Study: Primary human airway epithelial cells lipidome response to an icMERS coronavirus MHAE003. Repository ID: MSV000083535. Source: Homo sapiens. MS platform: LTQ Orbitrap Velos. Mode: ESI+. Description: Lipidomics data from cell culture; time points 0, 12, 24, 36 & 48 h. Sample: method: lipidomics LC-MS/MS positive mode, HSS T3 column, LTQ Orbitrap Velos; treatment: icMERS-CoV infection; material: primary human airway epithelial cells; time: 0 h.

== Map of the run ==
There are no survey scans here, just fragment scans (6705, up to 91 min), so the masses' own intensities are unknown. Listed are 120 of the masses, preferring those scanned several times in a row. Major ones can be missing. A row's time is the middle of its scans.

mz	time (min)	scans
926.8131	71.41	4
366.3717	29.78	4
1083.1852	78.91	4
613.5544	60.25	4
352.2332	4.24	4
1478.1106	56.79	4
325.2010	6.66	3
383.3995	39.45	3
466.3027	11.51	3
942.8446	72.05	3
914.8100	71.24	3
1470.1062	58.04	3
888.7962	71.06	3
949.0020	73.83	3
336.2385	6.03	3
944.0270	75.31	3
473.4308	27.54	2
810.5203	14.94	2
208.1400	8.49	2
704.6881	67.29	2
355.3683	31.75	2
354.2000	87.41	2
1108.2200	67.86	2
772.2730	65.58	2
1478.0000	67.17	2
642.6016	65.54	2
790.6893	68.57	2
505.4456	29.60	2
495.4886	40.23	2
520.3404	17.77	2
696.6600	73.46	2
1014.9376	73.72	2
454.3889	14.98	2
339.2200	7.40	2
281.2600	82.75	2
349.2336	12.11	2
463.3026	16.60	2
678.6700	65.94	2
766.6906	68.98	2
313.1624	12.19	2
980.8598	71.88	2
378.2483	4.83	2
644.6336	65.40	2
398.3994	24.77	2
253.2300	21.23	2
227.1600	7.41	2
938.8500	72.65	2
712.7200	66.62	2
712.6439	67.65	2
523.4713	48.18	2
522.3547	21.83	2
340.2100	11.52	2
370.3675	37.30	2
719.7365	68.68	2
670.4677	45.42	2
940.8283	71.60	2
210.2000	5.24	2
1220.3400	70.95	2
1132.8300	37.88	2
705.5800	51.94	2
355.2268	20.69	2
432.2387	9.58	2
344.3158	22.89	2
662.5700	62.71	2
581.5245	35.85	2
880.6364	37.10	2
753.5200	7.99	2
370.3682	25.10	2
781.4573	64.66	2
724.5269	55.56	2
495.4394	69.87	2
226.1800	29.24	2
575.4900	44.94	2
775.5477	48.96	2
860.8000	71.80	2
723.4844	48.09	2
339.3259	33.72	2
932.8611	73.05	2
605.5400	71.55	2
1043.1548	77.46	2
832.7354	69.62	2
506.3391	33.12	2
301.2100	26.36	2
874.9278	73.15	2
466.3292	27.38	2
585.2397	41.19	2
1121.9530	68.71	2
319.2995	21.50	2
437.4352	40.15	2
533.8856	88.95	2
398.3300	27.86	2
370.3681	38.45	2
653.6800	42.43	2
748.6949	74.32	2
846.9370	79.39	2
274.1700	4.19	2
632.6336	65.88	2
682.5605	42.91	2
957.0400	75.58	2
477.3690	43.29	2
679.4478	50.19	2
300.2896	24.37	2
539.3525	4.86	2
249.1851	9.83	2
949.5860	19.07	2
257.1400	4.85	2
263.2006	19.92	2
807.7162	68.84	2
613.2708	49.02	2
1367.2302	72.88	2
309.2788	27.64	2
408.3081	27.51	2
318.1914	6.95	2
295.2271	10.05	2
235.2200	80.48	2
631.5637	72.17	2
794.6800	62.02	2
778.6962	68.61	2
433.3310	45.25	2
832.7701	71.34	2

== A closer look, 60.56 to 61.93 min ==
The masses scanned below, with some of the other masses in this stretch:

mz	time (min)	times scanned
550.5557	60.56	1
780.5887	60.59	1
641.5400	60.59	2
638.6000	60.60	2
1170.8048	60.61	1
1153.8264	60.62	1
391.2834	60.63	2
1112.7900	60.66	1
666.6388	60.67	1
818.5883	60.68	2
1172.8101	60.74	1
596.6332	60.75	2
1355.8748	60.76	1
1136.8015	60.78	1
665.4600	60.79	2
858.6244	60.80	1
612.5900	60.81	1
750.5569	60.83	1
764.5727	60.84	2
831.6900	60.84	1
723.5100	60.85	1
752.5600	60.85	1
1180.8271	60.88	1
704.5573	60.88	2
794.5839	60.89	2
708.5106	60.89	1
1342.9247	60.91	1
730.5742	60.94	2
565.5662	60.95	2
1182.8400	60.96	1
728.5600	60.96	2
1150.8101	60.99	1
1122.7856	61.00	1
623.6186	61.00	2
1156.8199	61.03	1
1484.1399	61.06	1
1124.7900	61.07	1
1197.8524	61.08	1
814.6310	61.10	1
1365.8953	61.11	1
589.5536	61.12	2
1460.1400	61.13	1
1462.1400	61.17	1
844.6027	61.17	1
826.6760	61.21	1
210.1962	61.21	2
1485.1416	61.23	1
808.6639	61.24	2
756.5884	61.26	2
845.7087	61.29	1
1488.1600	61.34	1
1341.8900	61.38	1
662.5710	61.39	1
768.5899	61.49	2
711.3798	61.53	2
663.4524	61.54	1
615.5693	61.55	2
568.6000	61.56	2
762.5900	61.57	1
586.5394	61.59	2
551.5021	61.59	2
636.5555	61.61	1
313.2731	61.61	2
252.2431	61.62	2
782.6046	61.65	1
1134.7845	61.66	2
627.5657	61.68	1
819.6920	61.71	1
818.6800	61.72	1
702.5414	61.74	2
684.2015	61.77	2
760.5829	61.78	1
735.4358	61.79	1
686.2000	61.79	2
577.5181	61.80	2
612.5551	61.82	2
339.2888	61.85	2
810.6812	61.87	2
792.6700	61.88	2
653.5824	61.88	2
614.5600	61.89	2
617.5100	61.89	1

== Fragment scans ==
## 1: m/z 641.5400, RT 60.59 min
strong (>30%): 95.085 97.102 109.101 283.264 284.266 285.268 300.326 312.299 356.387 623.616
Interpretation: Reads as inorganic or metal-containing ion. A better scan would help confirm this.

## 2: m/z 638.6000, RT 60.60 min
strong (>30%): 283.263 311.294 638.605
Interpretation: Tentative composition C40H80NO4+. Class: Fatty Acyls.
Annotated peaks:
- 283.263 C18H35O2+
- 311.294 C20H39O2+
- 638.605 precursor

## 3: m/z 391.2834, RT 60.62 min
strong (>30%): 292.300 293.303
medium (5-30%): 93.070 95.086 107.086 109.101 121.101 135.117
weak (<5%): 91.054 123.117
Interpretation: Tentative composition C24H39O4+. A better scan would help confirm this. Much of the strong signal is not assigned to this ion.

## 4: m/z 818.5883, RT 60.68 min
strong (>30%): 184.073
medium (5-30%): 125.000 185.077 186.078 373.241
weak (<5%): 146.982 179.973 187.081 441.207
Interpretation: A weak lead: PC 36:2;O2, C44H84NO10P, [M+H]+. The call may need more than this one scan.
Annotated peaks:
- 125.000 C2H6O4P+
- 184.073 C5H15NO4P+

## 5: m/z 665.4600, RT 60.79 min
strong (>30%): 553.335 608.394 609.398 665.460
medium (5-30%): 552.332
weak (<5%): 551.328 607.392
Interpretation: Candidate ion formulas, none certain: C38H65O9+, score 0.37. Mass differences fit C4H8 to 609.398.

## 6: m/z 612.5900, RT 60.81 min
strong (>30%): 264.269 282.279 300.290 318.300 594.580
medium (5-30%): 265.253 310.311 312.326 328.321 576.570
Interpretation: Ion C38H78NO4+, likely [M+H]+ of C38H77NO4; structure open. Class: Sphingolipids.
Annotated peaks:
- 264.269 C18H34N+
- 265.253 C18H33O+
- 282.279 C18H36NO+
- 300.290 C18H38NO2+
- 310.311 C20H40NO+
- 312.326 C20H42NO+
- 318.300 C18H40NO3+
- 328.321 C20H42NO2+
- 576.570 C38H74NO2+ (loss of 2 H2O)
- 594.580 C38H76NO3+ (loss of H2O)

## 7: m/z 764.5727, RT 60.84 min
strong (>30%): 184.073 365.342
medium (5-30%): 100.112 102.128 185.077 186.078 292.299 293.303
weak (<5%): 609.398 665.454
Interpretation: Low-mass fragments fit 102.128 C6H16N+, 100.112 C6H14N+.

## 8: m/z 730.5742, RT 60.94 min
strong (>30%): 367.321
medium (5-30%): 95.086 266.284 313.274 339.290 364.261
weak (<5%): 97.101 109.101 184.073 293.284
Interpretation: Ion formula C41H81NO7P+; adduct and structure open. Class: Glycerophospholipids.
Annotated peaks:
- 95.086 C7H11+
- 97.101 C7H13+
- 266.284 C18H36N+
- 293.284 C20H37O+
- 313.274 C19H37O3+
- 339.290 C21H39O3+
- 367.321 C23H43O3+

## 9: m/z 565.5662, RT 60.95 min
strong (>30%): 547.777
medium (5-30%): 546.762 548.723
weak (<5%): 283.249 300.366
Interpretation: Ion formula C36H73N2O2+; adduct and structure open. A better scan would help confirm this. Much of the strong signal is not assigned to this ion.

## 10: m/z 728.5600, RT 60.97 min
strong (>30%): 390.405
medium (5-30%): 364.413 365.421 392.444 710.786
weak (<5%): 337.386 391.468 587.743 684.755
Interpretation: Ion formula C41H79NO7P+; adduct and structure open. A better scan would help confirm this. Much of the strong signal is not assigned to this ion.

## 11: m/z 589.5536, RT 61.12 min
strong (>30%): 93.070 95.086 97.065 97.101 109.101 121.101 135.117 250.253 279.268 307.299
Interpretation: Ion C39H73O3+, likely [M+H]+ of C39H72O3; structure open.
Annotated peaks:
- 93.070 C7H9+
- 95.086 C7H11+
- 97.065 C6H9O+
- 97.101 C7H13+
- 109.101 C8H13+
- 121.101 C9H13+
- 135.117 C10H15+
- 279.268 C19H35O+
- 307.299 C21H39O+

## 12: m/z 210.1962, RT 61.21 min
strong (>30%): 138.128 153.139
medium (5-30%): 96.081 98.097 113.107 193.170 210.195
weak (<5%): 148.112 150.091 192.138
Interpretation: Ion C12H24N3+, likely [M+H]+ of C12H23N3; structure open.
Annotated peaks:
- 96.081 C6H10N+
- 98.097 C6H12N+
- 113.107 C6H13N2+ (loss of C6H11N)
- 138.128 C9H16N+ (loss of C3H8N2)
- 153.139 C9H17N2+ (loss of C3H7N)
- 193.170 C12H21N2+ (loss of NH3)
- 210.195 precursor

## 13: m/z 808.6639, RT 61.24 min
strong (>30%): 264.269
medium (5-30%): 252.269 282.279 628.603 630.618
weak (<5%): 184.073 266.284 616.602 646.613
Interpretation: Lipid: HexCer 18:1;O2/24:2 (C48H89NO8, [M+H]+).
Annotated peaks:
- 252.269 C17H34N+
- 264.269 C18H34N+
- 282.279 C18H36NO+
- 628.603 C42H78NO2+
- 630.618 C42H80NO2+

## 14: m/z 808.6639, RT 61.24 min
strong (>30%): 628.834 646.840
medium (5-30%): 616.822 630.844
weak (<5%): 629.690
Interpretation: Ion formula C48H90NO8+; adduct and structure open. A better scan would help confirm this. Much of the strong signal is not assigned to this ion.

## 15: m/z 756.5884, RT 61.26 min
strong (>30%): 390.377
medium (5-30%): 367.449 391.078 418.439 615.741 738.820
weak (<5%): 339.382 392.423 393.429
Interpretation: Ion formula C43H83NO7P+; adduct and structure open. A better scan would help confirm this. Much of the strong signal is not assigned to this ion.

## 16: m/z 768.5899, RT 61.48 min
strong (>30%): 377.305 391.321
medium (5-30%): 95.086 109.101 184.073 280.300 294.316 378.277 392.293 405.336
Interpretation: Ion formula C44H83NO7P+; adduct and structure open. Class: Glycerophospholipids.
Annotated peaks:
- 95.086 C7H11+
- 109.101 C8H13+
- 184.073 C5H15NO4P+
- 280.300 C19H38N+
- 294.316 C20H40N+
- 377.305 C24H41O3+
- 391.321 C25H43O3+
- 405.336 C26H45O3+

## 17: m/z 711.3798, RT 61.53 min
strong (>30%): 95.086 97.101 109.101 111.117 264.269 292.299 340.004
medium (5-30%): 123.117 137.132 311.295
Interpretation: Low-mass fragments fit 137.132 C10H17+, 123.117 C9H15+, 111.117 C8H15+, 109.101 C8H13+, 97.101 C7H13+, 95.086 C7H11+.

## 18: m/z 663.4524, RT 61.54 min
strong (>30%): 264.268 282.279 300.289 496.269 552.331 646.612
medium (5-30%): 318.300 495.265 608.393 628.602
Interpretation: Ion formula C42H64O4P+; adduct and structure open. A better scan would help confirm this. Much of the strong signal is not assigned to this ion.

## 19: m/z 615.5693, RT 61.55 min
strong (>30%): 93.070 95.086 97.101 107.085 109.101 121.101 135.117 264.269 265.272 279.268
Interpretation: Candidate ion formulas, none certain: C36H75N2O5+, score 0.61. If right, neutral C36H74N2O5, [M+H]+. Assuming C36H75N2O5+: assigned product ions: 279.268 C19H35O+, 264.269 C18H34N+, 135.117 C10H15+, 121.101 C9H13+, 109.101 C8H13+, 107.085 C8H11+, 97.101 C7H13+, 95.086 C7H11+, 93.070 C7H9+.

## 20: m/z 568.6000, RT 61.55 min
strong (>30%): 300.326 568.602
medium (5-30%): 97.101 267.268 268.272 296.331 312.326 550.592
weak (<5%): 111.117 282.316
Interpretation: Candidate ion formulas, none certain: C37H78NO2+, score 0.87. If right, neutral C37H77NO2, [M+H]+. Assuming C37H78NO2+: fragments: 550.592 C37H76NO+, 312.326 C20H42NO+, 300.326 C19H42NO+, 296.331 C20H42N+, 282.316 C19H40N+, 267.268 C18H35O+, 97.101 C7H13+.

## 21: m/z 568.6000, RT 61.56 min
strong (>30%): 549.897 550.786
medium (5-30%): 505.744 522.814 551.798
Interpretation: Tentative composition C37H78NO2+. A better scan would help confirm this.

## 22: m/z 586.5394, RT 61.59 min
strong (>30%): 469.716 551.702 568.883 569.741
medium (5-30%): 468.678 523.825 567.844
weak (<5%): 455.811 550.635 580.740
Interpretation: Tentative composition C35H72NO5+. A better scan would help confirm this. Much of the strong signal is not assigned to this ion.

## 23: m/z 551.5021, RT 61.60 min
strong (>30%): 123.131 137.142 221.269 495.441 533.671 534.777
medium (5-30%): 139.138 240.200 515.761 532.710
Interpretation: Tentative composition C35H67O4+.

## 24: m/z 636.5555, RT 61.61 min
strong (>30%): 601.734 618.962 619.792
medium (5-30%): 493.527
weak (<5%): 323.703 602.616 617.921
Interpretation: Tentative composition C39H74NO5+. A better scan would help confirm this. Much of the strong signal is not assigned to this ion.

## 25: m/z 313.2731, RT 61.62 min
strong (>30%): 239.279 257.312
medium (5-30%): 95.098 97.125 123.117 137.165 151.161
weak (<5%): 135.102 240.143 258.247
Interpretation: Ion formula C19H37O3+; adduct and structure open. A better scan would help confirm this. Much of the strong signal is not assigned to this ion.

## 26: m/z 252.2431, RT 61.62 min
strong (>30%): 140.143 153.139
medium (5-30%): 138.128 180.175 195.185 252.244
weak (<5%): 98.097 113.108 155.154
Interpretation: Ion C15H30N3+, likely [M+H]+ of C15H29N3; structure open.
Annotated peaks:
- 138.128 C9H16N+
- 140.143 C9H18N+
- 153.139 C9H17N2+ (loss of C6H13N)
- 155.154 C9H19N2+ (loss of C6H11N)
- 180.175 C12H22N+ (loss of C3H8N2)
- 195.185 C12H23N2+ (loss of C3H7N)
- 252.244 precursor

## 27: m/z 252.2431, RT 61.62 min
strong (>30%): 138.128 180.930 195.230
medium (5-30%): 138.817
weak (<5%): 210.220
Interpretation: Tentative composition C15H30N3+. A better scan would help confirm this. Much of the strong signal is not assigned to this ion.

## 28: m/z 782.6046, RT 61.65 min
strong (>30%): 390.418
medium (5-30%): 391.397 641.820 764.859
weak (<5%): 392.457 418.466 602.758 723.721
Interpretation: Tentative composition C45H85NO7P+. Much of the strong signal is not assigned to this ion.

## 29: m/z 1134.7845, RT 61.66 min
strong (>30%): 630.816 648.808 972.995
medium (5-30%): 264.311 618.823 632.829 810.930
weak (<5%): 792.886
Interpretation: Ion formula C60H112NO18+; adduct and structure open. A better scan would help confirm this.

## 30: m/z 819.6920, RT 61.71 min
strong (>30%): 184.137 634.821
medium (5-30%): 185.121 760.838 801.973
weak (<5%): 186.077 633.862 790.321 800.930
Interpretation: Likely the lipid PC O-38:1 (C46H92NO7P, [M+NH4]+). A better scan would help confirm this.

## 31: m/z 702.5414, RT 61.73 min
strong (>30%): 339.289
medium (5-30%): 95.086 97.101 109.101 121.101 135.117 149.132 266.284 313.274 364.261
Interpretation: Ion C39H77NO7P+, likely [M+H]+ of C39H76NO7P; structure open. Class: Glycerophospholipids.
Annotated peaks:
- 95.086 C7H11+
- 97.101 C7H13+
- 109.101 C8H13+
- 121.101 C9H13+
- 135.117 C10H15+
- 149.132 C11H17+
- 266.284 C18H36N+
- 313.274 C19H37O3+
- 339.289 C21H39O3+

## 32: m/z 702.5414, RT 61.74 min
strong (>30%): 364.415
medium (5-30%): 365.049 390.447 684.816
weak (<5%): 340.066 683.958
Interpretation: Ion formula C39H77NO7P+; adduct and structure open. A better scan would help confirm this. Much of the strong signal is not assigned to this ion.

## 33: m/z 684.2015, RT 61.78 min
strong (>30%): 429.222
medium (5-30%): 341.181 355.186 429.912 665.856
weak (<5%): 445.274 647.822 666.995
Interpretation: Reads as siloxane background ion. A better scan would help confirm this.

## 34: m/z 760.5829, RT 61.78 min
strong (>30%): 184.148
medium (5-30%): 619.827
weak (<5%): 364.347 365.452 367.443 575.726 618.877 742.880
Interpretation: Tentative composition C42H83NO8P+. A better scan would help confirm this.

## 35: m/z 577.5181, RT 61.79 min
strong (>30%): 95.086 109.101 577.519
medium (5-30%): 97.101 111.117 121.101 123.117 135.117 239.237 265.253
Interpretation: Ion formula C37H69O4+; adduct and structure open. Class: Glycerolipids.
Annotated peaks:
- 95.086 C7H11+
- 97.101 C7H13+
- 109.101 C8H13+
- 111.117 C8H15+
- 121.101 C9H13+
- 123.117 C9H15+
- 135.117 C10H15+
- 239.237 C16H31O+
- 265.253 C18H33O+
- 577.519 precursor

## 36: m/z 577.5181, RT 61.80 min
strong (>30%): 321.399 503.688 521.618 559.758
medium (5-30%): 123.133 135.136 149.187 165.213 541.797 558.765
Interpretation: Ion formula C37H69O4+; adduct and structure open. A better scan would help confirm this.

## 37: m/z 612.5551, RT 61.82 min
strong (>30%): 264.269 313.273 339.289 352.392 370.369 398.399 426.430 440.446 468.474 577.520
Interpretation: Ion formula C37H74NO5+; adduct and structure open.
Annotated peaks:
- 264.269 C18H34N+
- 313.273 C19H37O3+
- 339.289 C21H39O3+
- 352.392 C24H50N+
- 370.369 C23H48NO2+
- 398.399 C25H52NO2+
- 426.430 C27H56NO2+
- 440.446 C28H58NO2+
- 577.520 C37H69O4+ (loss of H2O + NH3)

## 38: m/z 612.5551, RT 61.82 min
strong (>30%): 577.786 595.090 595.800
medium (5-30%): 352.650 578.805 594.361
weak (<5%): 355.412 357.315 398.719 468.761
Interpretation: Ion formula C37H74NO5+; adduct and structure open. A better scan would help confirm this. Much of the strong signal is not assigned to this ion.

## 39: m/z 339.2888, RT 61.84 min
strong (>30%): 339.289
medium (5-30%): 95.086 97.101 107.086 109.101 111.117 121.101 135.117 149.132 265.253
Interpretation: Ion formula C21H39O3+; adduct and structure open.
Annotated peaks:
- 95.086 C7H11+
- 97.101 C7H13+
- 107.086 C8H11+
- 109.101 C8H13+
- 111.117 C8H15+
- 121.101 C9H13+
- 135.117 C10H15+
- 149.132 C11H17+
- 265.253 C18H33O+ (loss of C3H6O2)
- 339.289 precursor

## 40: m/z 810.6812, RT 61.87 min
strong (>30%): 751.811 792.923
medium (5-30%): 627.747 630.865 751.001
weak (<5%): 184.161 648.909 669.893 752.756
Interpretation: Tentative composition C48H92NO8+. Another ion of the same compound would help confirm this. Much of the strong signal is not assigned to this ion.

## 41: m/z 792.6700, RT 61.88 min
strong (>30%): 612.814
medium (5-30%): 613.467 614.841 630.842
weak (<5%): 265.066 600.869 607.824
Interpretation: Ion formula C48H90NO7+; adduct and structure open. A better scan would help confirm this. Much of the strong signal is not assigned to this ion.

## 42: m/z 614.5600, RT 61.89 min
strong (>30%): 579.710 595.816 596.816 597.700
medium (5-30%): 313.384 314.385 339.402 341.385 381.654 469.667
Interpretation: Tentative composition C37H74NO5+. What was isolated is the M+2 isotope of that ion.

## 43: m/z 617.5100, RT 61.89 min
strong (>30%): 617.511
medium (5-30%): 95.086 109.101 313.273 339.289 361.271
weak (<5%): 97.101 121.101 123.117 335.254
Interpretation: Tentative composition C37H70NaO5+.
Annotated peaks:
- 95.086 C7H11+
- 97.101 C7H13+
- 109.101 C8H13+
- 121.101 C9H13+
- 123.117 C9H15+
- 313.273 C19H37O3+
- 335.254 C19H36NaO3+
- 361.271 C21H38NaO3+
- 617.511 precursor

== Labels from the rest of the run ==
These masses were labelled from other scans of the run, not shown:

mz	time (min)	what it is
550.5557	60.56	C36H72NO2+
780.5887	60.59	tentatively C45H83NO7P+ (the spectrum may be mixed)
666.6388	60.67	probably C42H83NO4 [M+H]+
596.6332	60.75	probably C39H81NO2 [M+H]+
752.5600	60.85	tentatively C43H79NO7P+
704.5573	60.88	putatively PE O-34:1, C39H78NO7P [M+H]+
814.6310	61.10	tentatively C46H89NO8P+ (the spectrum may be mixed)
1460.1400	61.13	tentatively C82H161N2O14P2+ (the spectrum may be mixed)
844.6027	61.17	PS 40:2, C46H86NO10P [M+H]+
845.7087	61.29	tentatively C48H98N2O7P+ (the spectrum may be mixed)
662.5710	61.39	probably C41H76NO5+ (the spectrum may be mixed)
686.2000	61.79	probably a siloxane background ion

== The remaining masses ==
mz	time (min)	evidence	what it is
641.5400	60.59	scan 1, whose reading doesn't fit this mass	unknown
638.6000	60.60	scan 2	tentatively C40H80NO4+
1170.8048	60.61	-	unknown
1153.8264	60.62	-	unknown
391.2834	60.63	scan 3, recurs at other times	tentatively C24H39O4+ (the spectrum may be mixed) (perhaps background, or a peak's tail)
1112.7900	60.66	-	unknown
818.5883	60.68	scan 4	tentatively PC 36:2;O2, C44H84NO10P [M+H]+
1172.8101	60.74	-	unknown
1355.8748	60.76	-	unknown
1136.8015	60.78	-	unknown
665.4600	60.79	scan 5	unknown
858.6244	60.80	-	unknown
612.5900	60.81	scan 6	probably C38H77NO4 [M+H]+
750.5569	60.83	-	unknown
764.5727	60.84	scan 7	unknown
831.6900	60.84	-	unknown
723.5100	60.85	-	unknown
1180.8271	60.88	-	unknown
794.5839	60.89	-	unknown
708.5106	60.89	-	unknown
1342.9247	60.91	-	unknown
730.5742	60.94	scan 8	C41H81NO7P+
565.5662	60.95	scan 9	probably C36H73N2O2+ (the spectrum may be mixed)
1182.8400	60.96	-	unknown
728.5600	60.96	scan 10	probably C41H79NO7P+ (the spectrum may be mixed)
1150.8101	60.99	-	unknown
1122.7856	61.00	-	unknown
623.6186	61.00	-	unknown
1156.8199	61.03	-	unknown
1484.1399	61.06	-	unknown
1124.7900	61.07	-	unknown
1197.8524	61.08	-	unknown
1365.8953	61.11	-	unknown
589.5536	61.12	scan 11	probably C39H72O3 [M+H]+
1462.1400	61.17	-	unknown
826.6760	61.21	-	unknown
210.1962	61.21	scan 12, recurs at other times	probably C12H23N3 [M+H]+ (perhaps background, or a peak's tail)
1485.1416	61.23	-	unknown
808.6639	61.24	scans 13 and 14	HexCer 18:1;O2/24:2, C48H89NO8 [M+H]+
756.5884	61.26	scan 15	probably C43H83NO7P+ (the spectrum may be mixed)
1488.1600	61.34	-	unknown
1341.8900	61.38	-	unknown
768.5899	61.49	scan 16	C44H83NO7P+
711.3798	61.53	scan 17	unknown
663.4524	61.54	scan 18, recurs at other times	probably C42H64O4P+ (the spectrum may be mixed) (perhaps background, or a peak's tail)
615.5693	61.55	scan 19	unknown
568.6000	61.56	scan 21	tentatively C37H78NO2+
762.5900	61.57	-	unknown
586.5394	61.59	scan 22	tentatively C35H72NO5+ (the spectrum may be mixed)
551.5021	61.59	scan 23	tentatively C35H67O4+
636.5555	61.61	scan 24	tentatively C39H74NO5+ (the spectrum may be mixed)
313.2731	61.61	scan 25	probably C19H37O3+ (the spectrum may be mixed)
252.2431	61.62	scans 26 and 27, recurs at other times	probably C15H29N3 [M+H]+ (perhaps background, or a peak's tail)
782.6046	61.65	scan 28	tentatively C45H85NO7P+ (the spectrum may be mixed)
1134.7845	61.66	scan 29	probably C60H112NO18+
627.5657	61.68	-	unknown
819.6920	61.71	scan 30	likely PC O-38:1, C46H92NO7P [M+NH4]+
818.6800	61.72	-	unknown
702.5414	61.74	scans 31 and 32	probably C39H76NO7P [M+H]+
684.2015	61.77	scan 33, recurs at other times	probably a siloxane background ion (perhaps background, or a peak's tail)
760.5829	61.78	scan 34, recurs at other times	tentatively C42H83NO8P+ (perhaps background, or a peak's tail)
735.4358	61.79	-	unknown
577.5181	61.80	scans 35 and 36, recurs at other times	C37H69O4+ (perhaps background, or a peak's tail)
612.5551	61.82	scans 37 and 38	C37H74NO5+
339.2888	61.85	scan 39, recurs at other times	C21H39O3+ (perhaps background, or a peak's tail)
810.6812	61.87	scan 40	tentatively C48H92NO8+ (the spectrum may be mixed)
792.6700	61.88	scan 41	probably C48H90NO7+ (the spectrum may be mixed)
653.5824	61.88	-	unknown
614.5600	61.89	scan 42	perhaps an isotope peak of C37H74NO5+
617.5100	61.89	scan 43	tentatively C37H70NaO5+